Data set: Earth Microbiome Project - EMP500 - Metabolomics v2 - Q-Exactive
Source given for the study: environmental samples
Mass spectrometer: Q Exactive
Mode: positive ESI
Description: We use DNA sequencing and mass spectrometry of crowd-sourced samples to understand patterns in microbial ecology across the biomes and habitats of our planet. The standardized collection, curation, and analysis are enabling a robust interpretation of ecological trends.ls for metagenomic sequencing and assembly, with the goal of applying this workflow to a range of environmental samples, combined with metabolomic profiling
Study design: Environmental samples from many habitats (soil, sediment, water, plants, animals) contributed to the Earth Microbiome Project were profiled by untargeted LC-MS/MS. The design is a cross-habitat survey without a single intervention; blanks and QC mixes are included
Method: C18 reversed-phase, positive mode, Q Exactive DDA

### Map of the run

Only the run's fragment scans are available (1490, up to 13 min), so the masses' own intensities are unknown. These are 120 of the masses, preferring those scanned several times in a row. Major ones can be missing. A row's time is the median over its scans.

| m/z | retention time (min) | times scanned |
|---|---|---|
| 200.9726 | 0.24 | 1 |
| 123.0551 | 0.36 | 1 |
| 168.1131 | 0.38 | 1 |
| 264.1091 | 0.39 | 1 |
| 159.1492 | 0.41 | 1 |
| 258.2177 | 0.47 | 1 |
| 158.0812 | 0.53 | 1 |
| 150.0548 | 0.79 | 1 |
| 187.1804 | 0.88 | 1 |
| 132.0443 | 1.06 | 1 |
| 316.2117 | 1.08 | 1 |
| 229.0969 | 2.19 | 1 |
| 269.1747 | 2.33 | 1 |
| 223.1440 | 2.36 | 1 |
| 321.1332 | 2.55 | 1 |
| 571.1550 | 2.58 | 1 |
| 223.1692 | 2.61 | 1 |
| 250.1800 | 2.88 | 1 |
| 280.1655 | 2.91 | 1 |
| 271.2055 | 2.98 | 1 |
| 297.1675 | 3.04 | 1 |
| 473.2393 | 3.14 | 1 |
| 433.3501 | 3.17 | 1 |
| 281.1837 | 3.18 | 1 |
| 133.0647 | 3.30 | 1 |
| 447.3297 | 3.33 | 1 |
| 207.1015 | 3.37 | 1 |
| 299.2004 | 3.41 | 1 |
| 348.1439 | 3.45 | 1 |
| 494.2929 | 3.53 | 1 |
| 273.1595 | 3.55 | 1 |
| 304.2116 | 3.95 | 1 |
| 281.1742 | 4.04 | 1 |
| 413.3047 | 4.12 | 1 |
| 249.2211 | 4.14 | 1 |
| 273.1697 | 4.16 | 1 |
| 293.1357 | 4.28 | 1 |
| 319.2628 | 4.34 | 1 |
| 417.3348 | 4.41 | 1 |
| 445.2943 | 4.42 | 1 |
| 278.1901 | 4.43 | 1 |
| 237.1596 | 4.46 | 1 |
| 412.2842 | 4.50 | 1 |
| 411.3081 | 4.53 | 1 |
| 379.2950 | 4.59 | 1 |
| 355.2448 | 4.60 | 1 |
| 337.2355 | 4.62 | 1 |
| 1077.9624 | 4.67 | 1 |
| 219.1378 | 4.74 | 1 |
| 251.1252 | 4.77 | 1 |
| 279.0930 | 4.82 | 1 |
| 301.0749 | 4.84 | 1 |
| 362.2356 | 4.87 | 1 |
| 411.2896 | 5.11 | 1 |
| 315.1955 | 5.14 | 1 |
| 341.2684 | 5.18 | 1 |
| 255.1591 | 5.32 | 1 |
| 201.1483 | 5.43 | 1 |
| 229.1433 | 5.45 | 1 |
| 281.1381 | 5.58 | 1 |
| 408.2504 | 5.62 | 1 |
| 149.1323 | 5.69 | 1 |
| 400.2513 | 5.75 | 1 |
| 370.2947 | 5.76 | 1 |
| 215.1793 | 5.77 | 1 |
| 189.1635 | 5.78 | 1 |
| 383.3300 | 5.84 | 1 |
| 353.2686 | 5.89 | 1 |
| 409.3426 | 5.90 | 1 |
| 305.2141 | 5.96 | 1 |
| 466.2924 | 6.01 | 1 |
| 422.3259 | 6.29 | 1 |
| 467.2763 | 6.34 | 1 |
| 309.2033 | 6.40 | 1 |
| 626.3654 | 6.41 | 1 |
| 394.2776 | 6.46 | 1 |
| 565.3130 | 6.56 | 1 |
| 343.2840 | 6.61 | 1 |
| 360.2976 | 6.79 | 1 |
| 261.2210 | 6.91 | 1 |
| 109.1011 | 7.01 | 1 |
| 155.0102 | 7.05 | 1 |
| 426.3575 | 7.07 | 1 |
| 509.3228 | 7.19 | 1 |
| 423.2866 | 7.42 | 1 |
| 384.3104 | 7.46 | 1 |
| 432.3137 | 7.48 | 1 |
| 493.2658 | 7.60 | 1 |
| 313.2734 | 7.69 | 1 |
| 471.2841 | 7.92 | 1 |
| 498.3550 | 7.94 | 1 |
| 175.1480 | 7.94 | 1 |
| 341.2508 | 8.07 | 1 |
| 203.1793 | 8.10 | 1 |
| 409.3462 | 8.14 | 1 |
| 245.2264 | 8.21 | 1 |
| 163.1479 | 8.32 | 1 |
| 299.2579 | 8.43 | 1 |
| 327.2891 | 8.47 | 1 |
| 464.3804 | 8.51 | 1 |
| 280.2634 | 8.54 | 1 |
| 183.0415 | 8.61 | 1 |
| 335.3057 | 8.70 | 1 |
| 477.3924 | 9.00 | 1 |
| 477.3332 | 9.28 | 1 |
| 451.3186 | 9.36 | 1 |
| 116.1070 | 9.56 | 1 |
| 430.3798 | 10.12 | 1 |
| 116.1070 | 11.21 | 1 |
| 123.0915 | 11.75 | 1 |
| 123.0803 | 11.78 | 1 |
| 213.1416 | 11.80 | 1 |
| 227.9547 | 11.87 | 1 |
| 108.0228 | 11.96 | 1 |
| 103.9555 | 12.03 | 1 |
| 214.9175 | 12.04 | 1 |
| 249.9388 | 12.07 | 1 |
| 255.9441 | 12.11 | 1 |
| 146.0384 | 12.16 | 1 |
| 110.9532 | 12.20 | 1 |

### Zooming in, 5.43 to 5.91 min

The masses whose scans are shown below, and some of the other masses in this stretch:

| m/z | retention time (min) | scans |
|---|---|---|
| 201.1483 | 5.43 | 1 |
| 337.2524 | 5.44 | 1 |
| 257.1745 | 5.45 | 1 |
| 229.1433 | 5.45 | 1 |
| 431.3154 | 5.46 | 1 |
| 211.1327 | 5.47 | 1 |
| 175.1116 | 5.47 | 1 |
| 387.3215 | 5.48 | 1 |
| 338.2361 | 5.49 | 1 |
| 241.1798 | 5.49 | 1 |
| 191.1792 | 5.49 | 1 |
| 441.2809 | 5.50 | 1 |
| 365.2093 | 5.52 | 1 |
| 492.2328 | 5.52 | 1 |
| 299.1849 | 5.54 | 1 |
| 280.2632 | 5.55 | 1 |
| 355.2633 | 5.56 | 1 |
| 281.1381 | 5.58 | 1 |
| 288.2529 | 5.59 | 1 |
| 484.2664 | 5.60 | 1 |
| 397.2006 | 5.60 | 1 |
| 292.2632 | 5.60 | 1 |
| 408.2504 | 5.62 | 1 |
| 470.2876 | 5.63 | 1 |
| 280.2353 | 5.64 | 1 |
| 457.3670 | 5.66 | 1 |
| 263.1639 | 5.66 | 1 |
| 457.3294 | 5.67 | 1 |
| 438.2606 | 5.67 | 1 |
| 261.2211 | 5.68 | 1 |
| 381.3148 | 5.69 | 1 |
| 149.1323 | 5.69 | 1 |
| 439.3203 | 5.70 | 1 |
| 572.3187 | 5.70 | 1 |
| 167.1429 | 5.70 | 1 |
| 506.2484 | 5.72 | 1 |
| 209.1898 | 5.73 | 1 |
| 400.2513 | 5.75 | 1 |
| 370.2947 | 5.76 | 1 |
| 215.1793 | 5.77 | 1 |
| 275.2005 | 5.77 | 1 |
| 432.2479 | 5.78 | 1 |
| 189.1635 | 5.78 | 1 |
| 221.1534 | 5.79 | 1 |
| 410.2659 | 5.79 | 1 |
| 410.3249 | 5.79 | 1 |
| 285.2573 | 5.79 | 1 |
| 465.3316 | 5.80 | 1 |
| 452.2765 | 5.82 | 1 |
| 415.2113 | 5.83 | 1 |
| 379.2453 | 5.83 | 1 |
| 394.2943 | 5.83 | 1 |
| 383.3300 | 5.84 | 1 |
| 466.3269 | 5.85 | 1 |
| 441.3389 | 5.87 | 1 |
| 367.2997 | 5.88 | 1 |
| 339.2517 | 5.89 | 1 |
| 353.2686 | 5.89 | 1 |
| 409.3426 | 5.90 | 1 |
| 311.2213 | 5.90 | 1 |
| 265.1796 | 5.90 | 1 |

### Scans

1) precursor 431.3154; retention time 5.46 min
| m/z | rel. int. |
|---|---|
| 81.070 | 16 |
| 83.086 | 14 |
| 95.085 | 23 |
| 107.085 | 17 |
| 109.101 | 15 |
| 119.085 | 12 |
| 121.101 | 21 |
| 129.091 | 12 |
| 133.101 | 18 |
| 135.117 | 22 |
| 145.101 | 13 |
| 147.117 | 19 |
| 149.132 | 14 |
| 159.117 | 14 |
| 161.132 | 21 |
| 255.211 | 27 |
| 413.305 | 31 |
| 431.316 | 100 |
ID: [M+H-2H2O]+ of C27H46O6; probably CC(CCCC(CO)C(=O)O)C1CCC2C3C(O)CC4CC(O)CCC4(C)C3CC(O)C12C or a near isomer.
Peak assignments:
m/z 431.316 C27H43O4+ precursor
m/z 413.305 C27H41O3+
m/z 255.211 C19H27+
m/z 161.132 C12H17+
m/z 159.117 C12H15+
m/z 149.132 C11H17+
m/z 147.117 C11H15+
m/z 145.101 C11H13+
m/z 135.117 C10H15+
m/z 133.101 C10H13+
m/z 129.091 C7H13O2+
m/z 119.085 C9H11+
m/z 109.101 C8H13+
m/z 107.085 C8H11+
m/z 95.085 C7H11+
m/z 83.086 C6H11+
m/z 81.070 C6H9+
Possible structures for C27H46O6 [M+H-2H2O]+ (probability):
30% CC(CCCC(CO)C(=O)O)C1CCC2C3C(O)CC4CC(O)CCC4(C)C3CC(O)C12C
7% CC(CCC(O)C(C)C(=O)O)C1CCC2C3C(O)CC4CC(O)CCC4(C)C3CC(O)C12C
4% CC(CC(O)CC(C)C1CCC2C3C(O)CC4CC(O)CCC4(C)C3CC(O)C12C)C(=O)O
59% something else

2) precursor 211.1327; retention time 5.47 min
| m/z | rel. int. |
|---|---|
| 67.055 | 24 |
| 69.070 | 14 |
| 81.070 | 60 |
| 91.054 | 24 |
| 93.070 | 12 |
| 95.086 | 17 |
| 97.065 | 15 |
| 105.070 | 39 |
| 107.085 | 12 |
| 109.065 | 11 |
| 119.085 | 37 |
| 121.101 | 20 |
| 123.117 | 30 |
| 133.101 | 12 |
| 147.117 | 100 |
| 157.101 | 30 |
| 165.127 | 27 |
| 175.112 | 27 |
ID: A weak lead: FA 12:2;O2, C12H20O4, [M+H-H2O]+.
Peak assignments:
m/z 175.112 C12H15O+
m/z 165.127 C11H17O+
m/z 157.101 C12H13+
m/z 147.117 C11H15+
m/z 133.101 C10H13+
m/z 123.117 C9H15+
m/z 119.085 C9H11+
m/z 109.065 C7H9O+
m/z 107.085 C8H11+
m/z 105.070 C8H9+
m/z 97.065 C6H9O+
m/z 95.086 C7H11+
m/z 93.070 C7H9+
m/z 91.054 C7H7+
m/z 81.070 C6H9+
m/z 69.070 C5H9+
m/z 67.055 C5H7+

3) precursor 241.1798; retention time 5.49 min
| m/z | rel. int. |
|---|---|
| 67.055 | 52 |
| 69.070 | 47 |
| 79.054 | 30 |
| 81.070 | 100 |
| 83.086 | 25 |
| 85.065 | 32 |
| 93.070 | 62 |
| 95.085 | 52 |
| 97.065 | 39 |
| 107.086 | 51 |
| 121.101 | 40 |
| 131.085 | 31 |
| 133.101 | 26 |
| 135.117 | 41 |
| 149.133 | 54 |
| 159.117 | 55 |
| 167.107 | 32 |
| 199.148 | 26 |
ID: A weak lead: FA 12:2;O ethyl ester, C14H24O3, [M+H]+.
Peak assignments:
m/z 167.107 C10H15O2+
m/z 159.117 C12H15+
m/z 149.133 C11H17+
m/z 135.117 C10H15+
m/z 131.085 C10H11+
m/z 107.086 C8H11+
m/z 97.065 C6H9O+
m/z 95.085 C7H11+
m/z 93.070 C7H9+
m/z 85.065 C5H9O+
m/z 83.086 C6H11+
m/z 81.070 C6H9+
m/z 79.054 C6H7+
m/z 69.070 C5H9+
m/z 67.055 C5H7+

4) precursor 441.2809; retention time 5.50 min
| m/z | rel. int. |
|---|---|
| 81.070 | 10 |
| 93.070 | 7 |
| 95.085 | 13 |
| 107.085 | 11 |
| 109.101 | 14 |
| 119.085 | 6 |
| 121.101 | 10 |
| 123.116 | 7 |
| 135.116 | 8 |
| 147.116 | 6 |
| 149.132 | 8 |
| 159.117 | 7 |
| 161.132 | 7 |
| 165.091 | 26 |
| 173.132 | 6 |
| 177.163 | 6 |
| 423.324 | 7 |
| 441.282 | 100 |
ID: Fragments with one fitting formula: 173.132 C13H17+, 165.091 C10H13O2+, 161.132 C12H17+, 159.117 C12H15+, 149.132 C11H17+, 135.116 C10H15+, 123.116 C9H15+, 119.085 C9H11+, 109.101 C8H13+, 107.085 C8H11+, 95.085 C7H11+, 93.070 C7H9+, 81.070 C6H9+. No confident formula. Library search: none.

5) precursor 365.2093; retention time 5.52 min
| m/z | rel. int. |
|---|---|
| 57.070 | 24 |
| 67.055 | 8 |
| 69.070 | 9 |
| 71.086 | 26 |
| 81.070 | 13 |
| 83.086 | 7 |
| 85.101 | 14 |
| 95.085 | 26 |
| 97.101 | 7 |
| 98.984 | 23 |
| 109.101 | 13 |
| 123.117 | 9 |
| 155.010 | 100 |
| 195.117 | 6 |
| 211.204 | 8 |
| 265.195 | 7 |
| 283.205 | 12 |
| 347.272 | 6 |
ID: Ion formula probably C17H34O6P+.
Peak assignments:
m/z 195.117 C15H15+
m/z 155.010 C3H8O5P+
m/z 123.117 C9H15+
m/z 109.101 C8H13+
m/z 98.984 H4O4P+
m/z 97.101 C7H13+
m/z 95.085 C7H11+
m/z 85.101 C6H13+
m/z 83.086 C6H11+
m/z 81.070 C6H9+
m/z 71.086 C5H11+
m/z 69.070 C5H9+
m/z 67.055 C5H7+
m/z 57.070 C4H9+

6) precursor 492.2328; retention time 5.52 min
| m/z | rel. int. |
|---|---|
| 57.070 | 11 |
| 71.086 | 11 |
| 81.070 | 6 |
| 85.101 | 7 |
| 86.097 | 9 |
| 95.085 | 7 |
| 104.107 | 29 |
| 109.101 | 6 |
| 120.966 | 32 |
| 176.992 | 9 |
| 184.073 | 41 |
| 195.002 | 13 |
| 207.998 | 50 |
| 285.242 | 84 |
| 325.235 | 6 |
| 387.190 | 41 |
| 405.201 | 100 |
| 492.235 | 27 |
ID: A weak lead: LPS 14:0, C20H40NO9P, [M+Na]+.
Peak assignments:
m/z 492.235 C20H40NNaO9P+ precursor
m/z 405.201 C17H35NaO7P+
m/z 387.190 C17H33NaO6P+
m/z 325.235 C17H34NaO4+
m/z 285.242 C17H33O3+
m/z 207.998 C3H8NNaO6P+
m/z 195.002 C3H9NaO6P+
m/z 176.992 C3H7NaO5P+
m/z 109.101 C8H13+
m/z 104.107 C5H14NO+
m/z 95.085 C7H11+
m/z 86.097 C5H12N+
m/z 85.101 C6H13+
m/z 81.070 C6H9+
m/z 71.086 C5H11+
m/z 57.070 C4H9+

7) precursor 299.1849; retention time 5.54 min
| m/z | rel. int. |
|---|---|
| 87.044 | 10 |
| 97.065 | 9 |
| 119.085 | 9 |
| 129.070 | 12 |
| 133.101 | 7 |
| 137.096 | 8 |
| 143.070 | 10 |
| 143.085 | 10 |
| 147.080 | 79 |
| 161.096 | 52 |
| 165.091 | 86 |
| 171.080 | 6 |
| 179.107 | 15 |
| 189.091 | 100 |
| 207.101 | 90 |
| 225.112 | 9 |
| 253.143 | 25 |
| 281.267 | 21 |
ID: Ion formula probably C16H27O5+.
Peak assignments:
m/z 253.143 C14H21O4+
m/z 225.112 C12H17O4+
m/z 179.107 C11H15O2+
m/z 165.091 C10H13O2+
m/z 161.096 C11H13O+
m/z 147.080 C10H11O+
m/z 143.085 C11H11+
m/z 143.070 C7H11O3+
m/z 137.096 C9H13O+
m/z 133.101 C10H13+
m/z 129.070 C10H9+
m/z 119.085 C9H11+
m/z 97.065 C6H9O+
m/z 87.044 C4H7O2+
Possible structures for C16H26O5 [M+H]+ (probability):
9% CCOC(=O)CCC1CCCC(CCC(=O)OCC)C1=O
3% CCOC(=O)CCCC=COC=CCCCC(=O)OCC (in silico)
88% something else

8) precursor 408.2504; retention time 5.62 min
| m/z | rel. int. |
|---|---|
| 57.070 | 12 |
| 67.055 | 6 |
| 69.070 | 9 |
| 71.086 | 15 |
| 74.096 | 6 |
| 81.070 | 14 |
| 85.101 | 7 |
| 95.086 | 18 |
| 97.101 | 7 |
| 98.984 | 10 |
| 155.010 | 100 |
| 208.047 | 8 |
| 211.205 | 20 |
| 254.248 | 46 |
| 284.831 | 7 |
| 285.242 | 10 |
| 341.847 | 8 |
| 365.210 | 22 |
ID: Ion formula probably C24H35NNaO3+. This ion alone may not settle the call.
Peak assignments:
m/z 254.248 C16H32NO+
m/z 211.205 C14H27O+
m/z 97.101 C7H13+
m/z 95.086 C7H11+
m/z 85.101 C6H13+
m/z 81.070 C6H9+
m/z 74.096 C4H12N+
m/z 71.086 C5H11+
m/z 69.070 C5H9+
m/z 67.055 C5H7+
m/z 57.070 C4H9+

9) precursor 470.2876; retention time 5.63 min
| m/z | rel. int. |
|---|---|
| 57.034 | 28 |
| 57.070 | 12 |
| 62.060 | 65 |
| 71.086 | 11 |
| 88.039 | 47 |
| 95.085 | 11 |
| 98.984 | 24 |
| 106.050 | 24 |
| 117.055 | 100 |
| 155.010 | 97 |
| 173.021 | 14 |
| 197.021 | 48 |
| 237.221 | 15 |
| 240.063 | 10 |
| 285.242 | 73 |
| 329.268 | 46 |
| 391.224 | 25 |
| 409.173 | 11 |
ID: Ion formula probably C21H45NO8P+. This ion alone may not settle the call.
Peak assignments:
m/z 391.224 C19H36O6P+
m/z 329.268 C19H37O4+
m/z 285.242 C17H33O3+
m/z 240.063 C7H15NO6P+
m/z 237.221 C16H29O+
m/z 197.021 C5H10O6P+
m/z 173.021 C3H10O6P+
m/z 155.010 C3H8O5P+
m/z 117.055 C5H9O3+
m/z 106.050 C3H8NO3+
m/z 98.984 H4O4P+
m/z 95.085 C7H11+
m/z 88.039 C3H6NO2+
m/z 71.086 C5H11+
m/z 62.060 C2H8NO+
m/z 57.070 C4H9+
m/z 57.034 C3H5O+

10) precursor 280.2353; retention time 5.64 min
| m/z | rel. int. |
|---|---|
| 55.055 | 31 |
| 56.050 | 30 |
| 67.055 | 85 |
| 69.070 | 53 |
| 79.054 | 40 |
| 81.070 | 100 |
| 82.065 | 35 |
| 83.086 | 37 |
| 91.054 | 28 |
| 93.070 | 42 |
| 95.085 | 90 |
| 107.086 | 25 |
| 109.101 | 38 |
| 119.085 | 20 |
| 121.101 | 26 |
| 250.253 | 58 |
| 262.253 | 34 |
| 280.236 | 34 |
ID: The ion is C18H31O2+. The selected precursor is its M+1 isotope peak.

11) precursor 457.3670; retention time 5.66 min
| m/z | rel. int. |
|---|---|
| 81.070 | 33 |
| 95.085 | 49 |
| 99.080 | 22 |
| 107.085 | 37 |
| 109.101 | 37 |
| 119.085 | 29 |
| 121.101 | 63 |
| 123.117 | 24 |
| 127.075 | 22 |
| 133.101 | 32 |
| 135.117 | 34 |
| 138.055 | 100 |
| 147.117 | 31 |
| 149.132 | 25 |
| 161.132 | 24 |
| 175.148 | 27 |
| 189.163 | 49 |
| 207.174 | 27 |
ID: The ion is C30H49O3+.
Peak assignments:
m/z 207.174 C14H23O+
m/z 189.163 C14H21+
m/z 175.148 C13H19+
m/z 161.132 C12H17+
m/z 149.132 C11H17+
m/z 147.117 C11H15+
m/z 135.117 C10H15+
m/z 133.101 C10H13+
m/z 127.075 C7H11O2+
m/z 123.117 C9H15+
m/z 119.085 C9H11+
m/z 109.101 C8H13+
m/z 107.085 C8H11+
m/z 99.080 C6H11O+
m/z 95.085 C7H11+
m/z 81.070 C6H9+

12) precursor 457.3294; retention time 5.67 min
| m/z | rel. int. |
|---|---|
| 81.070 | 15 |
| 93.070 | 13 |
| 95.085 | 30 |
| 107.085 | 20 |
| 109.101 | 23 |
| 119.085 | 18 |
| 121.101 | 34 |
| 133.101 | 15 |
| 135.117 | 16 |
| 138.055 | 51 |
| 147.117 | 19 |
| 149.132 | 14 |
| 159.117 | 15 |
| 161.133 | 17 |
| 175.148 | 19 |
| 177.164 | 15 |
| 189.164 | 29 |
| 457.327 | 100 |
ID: Fragments with one fitting formula: 161.133 C12H17+, 159.117 C12H15+, 149.132 C11H17+, 147.117 C11H15+, 138.055 C7H8NO2+, 135.117 C10H15+, 133.101 C10H13+, 119.085 C9H11+, 109.101 C8H13+, 107.085 C8H11+, 95.085 C7H11+, 93.070 C7H9+, 81.070 C6H9+. No confident formula. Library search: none.

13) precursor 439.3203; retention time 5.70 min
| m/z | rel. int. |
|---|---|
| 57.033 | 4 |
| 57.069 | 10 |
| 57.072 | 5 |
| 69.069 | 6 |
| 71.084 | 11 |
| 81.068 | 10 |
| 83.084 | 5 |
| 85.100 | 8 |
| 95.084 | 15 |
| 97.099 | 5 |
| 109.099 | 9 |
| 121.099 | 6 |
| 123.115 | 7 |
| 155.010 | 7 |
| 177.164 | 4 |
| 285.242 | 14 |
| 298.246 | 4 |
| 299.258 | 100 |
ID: The ion is C29H43O3+. This scan alone may not settle the call.
Peak assignments:
m/z 299.258 C18H35O3+
m/z 285.242 C17H33O3+
m/z 177.164 C13H21+
m/z 57.069 C4H9+

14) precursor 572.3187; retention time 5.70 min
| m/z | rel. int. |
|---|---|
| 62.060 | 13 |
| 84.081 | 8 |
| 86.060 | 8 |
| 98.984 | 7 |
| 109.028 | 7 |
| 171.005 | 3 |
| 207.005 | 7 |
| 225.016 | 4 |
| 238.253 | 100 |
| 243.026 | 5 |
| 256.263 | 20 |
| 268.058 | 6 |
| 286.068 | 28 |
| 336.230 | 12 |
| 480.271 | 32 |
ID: Ion formula probably C30H47NNaO8+. This ion alone may not settle the call.
Peak assignments:
m/z 480.271 C27H39NNaO5+
m/z 336.230 C21H31NNaO+
m/z 286.068 C13H13NNaO5+
m/z 268.058 C13H11NNaO4+
m/z 256.263 C16H34NO+
m/z 243.026 C11H8NaO5+
m/z 238.253 C16H32N+
m/z 225.016 C11H6NaO4+
m/z 109.028 C6H5O2+
m/z 86.060 C4H8NO+
m/z 84.081 C5H10N+
m/z 62.060 C2H8NO+

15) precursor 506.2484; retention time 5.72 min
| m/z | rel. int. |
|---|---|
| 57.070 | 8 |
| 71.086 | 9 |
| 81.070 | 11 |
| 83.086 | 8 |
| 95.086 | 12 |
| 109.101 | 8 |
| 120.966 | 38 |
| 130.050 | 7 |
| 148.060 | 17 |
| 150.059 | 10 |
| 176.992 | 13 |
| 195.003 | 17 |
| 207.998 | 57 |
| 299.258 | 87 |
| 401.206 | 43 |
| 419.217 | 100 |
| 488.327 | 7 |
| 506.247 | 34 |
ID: A weak lead: LPS 15:0, C21H42NO9P, [M+Na]+.
Peak assignments:
m/z 506.247 C21H42NNaO9P+ precursor
m/z 419.217 C18H37NaO7P+
m/z 401.206 C18H35NaO6P+
m/z 299.258 C18H35O3+
m/z 207.998 C3H8NNaO6P+
m/z 195.003 C3H9NaO6P+
m/z 176.992 C3H7NaO5P+
m/z 148.060 C5H10NO4+
m/z 130.050 C5H8NO3+
m/z 109.101 C8H13+
m/z 95.086 C7H11+
m/z 83.086 C6H11+
m/z 81.070 C6H9+
m/z 71.086 C5H11+
m/z 57.070 C4H9+

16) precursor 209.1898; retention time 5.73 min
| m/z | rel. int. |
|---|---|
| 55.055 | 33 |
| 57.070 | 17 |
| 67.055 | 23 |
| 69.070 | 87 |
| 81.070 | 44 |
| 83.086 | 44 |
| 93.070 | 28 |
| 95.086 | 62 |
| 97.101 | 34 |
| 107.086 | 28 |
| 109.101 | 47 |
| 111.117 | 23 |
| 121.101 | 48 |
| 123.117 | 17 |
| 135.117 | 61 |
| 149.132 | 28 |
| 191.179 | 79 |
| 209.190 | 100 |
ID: C14H25O+; most likely C14H26O2 as [M+H-H2O]+. No structure assigned.
Peak assignments:
m/z 209.190 C14H25O+ precursor
m/z 191.179 C14H23+
m/z 149.132 C11H17+
m/z 135.117 C10H15+
m/z 123.117 C9H15+
m/z 111.117 C8H15+
m/z 109.101 C8H13+
m/z 107.086 C8H11+
m/z 97.101 C7H13+
m/z 95.086 C7H11+
m/z 93.070 C7H9+
m/z 83.086 C6H11+
m/z 81.070 C6H9+
m/z 69.070 C5H9+
m/z 67.055 C5H7+
m/z 57.070 C4H9+
m/z 55.055 C4H7+

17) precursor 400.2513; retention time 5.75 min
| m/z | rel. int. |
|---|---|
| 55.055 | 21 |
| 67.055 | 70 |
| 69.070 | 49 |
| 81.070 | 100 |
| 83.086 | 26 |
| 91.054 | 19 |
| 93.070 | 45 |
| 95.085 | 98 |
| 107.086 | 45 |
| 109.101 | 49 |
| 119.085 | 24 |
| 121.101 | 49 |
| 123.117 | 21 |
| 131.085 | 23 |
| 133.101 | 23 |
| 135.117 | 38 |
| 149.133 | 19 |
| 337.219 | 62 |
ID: C21H38NO4S+; most likely C21H37NO4S as [M+H]+. No structure assigned.
Peak assignments:
m/z 337.219 C20H33O2S+
m/z 149.133 C11H17+
m/z 135.117 C10H15+
m/z 133.101 C10H13+
m/z 131.085 C10H11+
m/z 123.117 C9H15+
m/z 119.085 C9H11+
m/z 109.101 C8H13+
m/z 107.086 C8H11+
m/z 95.085 C7H11+
m/z 93.070 C7H9+
m/z 91.054 C7H7+
m/z 83.086 C6H11+
m/z 81.070 C6H9+
m/z 69.070 C5H9+
m/z 67.055 C5H7+
m/z 55.055 C4H7+

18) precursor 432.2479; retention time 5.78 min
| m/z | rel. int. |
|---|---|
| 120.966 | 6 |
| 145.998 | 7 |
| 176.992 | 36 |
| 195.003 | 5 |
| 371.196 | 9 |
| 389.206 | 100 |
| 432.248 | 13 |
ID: Probably LPE O-14:1, C19H40NO6P, as [M+Na]+.
Peak assignments:
m/z 432.248 C19H40NNaO6P+ precursor
m/z 389.206 C17H35NaO6P+
m/z 371.196 C17H33NaO5P+
m/z 195.003 C3H9NaO6P+
m/z 176.992 C3H7NaO5P+
m/z 145.998 C2H6NNaO3P+

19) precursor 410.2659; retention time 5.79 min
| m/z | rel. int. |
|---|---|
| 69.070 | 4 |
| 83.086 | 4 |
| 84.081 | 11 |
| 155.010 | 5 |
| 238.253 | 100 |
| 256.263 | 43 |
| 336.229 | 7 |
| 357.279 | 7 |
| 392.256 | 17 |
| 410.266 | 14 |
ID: Comes out with scan 18, and the two masses fit one molecule, C19H40NO6P, as [M+Na]+ there and [M+H]+ here. [M+H]+ of LPE O-14:1, C19H40NO6P.
Peak assignments:
m/z 410.266 C19H41NO6P+ precursor
m/z 392.256 C19H39NO5P+
m/z 336.229 C16H35NO4P+
m/z 256.263 C16H34NO+
m/z 238.253 C16H32N+
m/z 155.010 C3H8O5P+
m/z 84.081 C5H10N+

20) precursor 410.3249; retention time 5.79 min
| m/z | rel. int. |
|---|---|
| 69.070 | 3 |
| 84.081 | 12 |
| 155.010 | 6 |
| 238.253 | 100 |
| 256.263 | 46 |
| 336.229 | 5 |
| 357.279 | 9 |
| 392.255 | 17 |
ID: Ion formula probably C24H44NO4+.
Peak assignments:
m/z 357.279 C24H37O2+
m/z 256.263 C16H34NO+
m/z 238.253 C16H32N+

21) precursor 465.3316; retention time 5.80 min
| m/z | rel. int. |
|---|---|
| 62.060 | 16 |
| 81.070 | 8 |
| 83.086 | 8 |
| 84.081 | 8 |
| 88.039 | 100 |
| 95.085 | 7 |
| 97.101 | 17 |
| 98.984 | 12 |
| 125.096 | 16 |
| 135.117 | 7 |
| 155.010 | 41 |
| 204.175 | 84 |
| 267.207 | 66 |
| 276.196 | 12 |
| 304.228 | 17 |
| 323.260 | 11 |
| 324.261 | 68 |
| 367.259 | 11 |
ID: Ion formula probably C26H45N2O5+.
Peak assignments:
m/z 367.259 C20H35N2O4+
m/z 323.260 C23H33N+•
m/z 304.228 C19H30NO2+
m/z 276.196 C17H26NO2+
m/z 267.207 C15H27N2O2+
m/z 204.175 C14H22N+
m/z 135.117 C10H15+
m/z 125.096 C8H13O+
m/z 97.101 C7H13+
m/z 95.085 C7H11+
m/z 88.039 C3H6NO2+
m/z 84.081 C5H10N+
m/z 83.086 C6H11+
m/z 81.070 C6H9+
m/z 62.060 C2H8NO+

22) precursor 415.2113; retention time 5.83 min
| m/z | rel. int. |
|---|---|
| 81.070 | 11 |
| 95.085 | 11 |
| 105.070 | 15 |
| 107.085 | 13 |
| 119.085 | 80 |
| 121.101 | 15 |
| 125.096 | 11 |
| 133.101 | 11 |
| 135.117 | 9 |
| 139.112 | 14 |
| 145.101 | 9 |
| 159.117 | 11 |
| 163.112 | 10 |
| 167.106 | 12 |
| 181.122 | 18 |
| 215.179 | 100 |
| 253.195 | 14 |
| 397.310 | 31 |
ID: Ion formula probably C24H31O6+.
Peak assignments:
m/z 253.195 C19H25+
m/z 215.179 C16H23+
m/z 181.122 C11H17O2+
m/z 167.106 C10H15O2+
m/z 163.112 C11H15O+
m/z 159.117 C12H15+
m/z 145.101 C11H13+
m/z 139.112 C9H15O+
m/z 135.117 C10H15+
m/z 133.101 C10H13+
m/z 125.096 C8H13O+
m/z 119.085 C9H11+
m/z 107.085 C8H11+
m/z 105.070 C8H9+
m/z 95.085 C7H11+
m/z 81.070 C6H9+

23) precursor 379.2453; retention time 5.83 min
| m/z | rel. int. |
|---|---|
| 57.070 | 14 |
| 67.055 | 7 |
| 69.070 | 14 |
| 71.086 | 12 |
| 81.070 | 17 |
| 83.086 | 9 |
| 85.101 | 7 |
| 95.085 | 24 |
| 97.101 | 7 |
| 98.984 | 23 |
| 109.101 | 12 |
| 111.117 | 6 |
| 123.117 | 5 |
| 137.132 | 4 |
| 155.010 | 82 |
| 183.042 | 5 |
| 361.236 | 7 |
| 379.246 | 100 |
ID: Ion formula probably C20H36NaO5+. This scan alone may not settle the call.
Peak assignments:
m/z 379.246 C20H36NaO5+ precursor
m/z 361.236 C20H34NaO4+
m/z 137.132 C10H17+
m/z 123.117 C9H15+
m/z 111.117 C8H15+
m/z 109.101 C8H13+
m/z 97.101 C7H13+
m/z 95.085 C7H11+
m/z 85.101 C6H13+
m/z 83.086 C6H11+
m/z 81.070 C6H9+
m/z 71.086 C5H11+
m/z 69.070 C5H9+
m/z 67.055 C5H7+
m/z 57.070 C4H9+

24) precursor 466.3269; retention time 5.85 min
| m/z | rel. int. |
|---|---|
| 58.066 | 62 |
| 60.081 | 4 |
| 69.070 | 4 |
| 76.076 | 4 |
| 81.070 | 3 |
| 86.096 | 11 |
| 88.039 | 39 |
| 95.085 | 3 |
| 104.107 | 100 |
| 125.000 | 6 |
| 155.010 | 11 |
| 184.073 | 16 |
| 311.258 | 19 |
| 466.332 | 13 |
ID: Candidate ion formulas, none certain: C25H44N3O5+ 0.66. If right, neutral C25H43N3O5, [M+H]+. Assuming C25H44N3O5+: fragments: 311.258 C19H35O3+, 104.107 C5H14NO+, 88.039 C3H6NO2+, 86.096 C5H12N+, 76.076 C3H10NO+, 60.081 C3H10N+, 58.066 C3H8N+. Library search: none.

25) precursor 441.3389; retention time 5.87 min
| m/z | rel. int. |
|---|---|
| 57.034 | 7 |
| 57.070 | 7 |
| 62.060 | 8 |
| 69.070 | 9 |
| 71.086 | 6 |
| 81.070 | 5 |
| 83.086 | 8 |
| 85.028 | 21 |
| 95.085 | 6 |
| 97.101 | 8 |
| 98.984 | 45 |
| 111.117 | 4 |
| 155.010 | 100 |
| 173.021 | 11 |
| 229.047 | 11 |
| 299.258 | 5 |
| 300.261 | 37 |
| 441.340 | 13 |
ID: Fragments with one fitting formula: 97.101 C7H13+, 95.085 C7H11+, 85.028 C4H5O2+, 83.086 C6H11+, 71.086 C5H11+, 69.070 C5H9+, 62.060 C2H8NO+, 57.070 C4H9+, 57.034 C3H5O+. No confident formula. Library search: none.

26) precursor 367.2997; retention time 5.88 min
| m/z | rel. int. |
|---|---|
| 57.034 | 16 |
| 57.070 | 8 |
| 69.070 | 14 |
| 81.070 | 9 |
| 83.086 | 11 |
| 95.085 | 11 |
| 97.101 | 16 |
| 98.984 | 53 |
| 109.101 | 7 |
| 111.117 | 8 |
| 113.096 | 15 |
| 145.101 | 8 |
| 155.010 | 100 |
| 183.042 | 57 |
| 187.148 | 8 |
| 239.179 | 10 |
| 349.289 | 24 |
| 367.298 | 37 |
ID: The ion is C26H39O+. This scan alone may not settle the call. Some main peaks are unassigned, so the spectrum may be mixed.

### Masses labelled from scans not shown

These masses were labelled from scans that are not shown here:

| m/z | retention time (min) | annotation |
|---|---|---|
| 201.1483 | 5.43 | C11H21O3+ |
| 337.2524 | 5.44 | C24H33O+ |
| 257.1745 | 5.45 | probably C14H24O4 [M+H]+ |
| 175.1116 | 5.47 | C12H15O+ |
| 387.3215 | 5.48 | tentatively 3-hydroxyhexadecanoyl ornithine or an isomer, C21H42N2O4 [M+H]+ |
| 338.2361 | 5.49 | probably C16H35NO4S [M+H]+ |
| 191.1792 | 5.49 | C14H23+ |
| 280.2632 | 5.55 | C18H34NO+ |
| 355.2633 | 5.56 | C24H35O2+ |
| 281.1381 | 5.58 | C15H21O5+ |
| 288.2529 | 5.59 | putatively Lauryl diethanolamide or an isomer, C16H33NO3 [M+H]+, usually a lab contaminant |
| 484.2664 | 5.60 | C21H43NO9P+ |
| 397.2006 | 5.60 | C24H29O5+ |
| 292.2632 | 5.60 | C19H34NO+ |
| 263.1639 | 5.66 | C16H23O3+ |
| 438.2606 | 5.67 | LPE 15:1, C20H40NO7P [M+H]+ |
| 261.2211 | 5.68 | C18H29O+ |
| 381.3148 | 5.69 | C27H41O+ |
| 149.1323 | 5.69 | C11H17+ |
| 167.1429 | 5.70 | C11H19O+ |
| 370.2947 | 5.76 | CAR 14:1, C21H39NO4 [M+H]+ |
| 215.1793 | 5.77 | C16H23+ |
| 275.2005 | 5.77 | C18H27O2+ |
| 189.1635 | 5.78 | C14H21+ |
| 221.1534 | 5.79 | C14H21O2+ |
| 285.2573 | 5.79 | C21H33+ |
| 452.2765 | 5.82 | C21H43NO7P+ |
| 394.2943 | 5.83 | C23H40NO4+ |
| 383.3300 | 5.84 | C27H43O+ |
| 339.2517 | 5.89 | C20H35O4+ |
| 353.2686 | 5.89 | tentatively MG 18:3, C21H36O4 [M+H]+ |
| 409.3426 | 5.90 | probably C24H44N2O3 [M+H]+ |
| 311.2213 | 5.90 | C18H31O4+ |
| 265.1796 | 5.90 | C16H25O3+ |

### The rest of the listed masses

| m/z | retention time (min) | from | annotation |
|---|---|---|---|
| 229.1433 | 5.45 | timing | probably [M+H]+ of the molecule that gives 211.1327 (tentatively FA 12:2;O2) |
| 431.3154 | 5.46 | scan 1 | likely CC(CCCC(CO)C(=O)O)C1CCC2C3C(O)CC4CC(O)CCC4(C)C3CC(O)C12C or an isomer, C27H46O6 [M+H-2H2O]+ |
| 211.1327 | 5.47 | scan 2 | tentatively FA 12:2;O2, C12H20O4 [M+H-H2O]+ |
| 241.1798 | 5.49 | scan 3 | tentatively FA 12:2;O ethyl ester, C14H24O3 [M+H]+ |
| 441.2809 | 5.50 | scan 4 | unknown |
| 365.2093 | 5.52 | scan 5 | tentatively C17H34O6P+ |
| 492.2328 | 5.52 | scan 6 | tentatively LPS 14:0, C20H40NO9P [M+Na]+ |
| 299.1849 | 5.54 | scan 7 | tentatively C16H27O5+ |
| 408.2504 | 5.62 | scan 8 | tentatively C24H35NNaO3+ |
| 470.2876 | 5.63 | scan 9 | tentatively C21H45NO8P+ |
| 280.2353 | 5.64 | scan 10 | perhaps an isotope peak of C18H31O2+ |
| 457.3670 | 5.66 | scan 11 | C30H49O3+ |
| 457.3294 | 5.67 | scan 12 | unknown |
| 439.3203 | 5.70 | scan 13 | probably C29H43O3+ |
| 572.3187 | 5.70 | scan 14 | tentatively C30H47NNaO8+ |
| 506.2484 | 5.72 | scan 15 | tentatively LPS 15:0, C21H42NO9P [M+Na]+ |
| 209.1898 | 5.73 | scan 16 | probably C14H26O2 [M+H-H2O]+ |
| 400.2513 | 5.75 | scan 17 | probably C21H37NO4S [M+H]+ |
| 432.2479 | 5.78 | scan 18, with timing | probably [M+Na]+ of the molecule that gives 410.2659 (LPE O-14:1) |
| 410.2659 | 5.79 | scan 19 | LPE O-14:1, C19H40NO6P [M+H]+ |
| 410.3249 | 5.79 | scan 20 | tentatively C24H44NO4+ |
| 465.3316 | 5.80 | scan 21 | tentatively C26H45N2O5+ |
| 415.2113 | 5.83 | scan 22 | tentatively C24H31O6+ |
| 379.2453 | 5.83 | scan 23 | tentatively C20H36NaO5+ |
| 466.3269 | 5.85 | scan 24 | unknown |
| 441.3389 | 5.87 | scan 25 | unknown |
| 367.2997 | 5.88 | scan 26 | probably C26H39O+ (the spectrum may be mixed) |

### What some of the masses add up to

- At 5.47 min, 2 masses probably come from one molecule, tentatively FA 12:2;O2 (C12H20O4): 211.1327 [M+H-H2O]+ and 229.1433 [M+H]+.
- At 5.79 min, 2 masses probably come from one molecule, LPE O-14:1 (C19H40NO6P): 410.2659 [M+H]+ and 432.2479 [M+Na]+.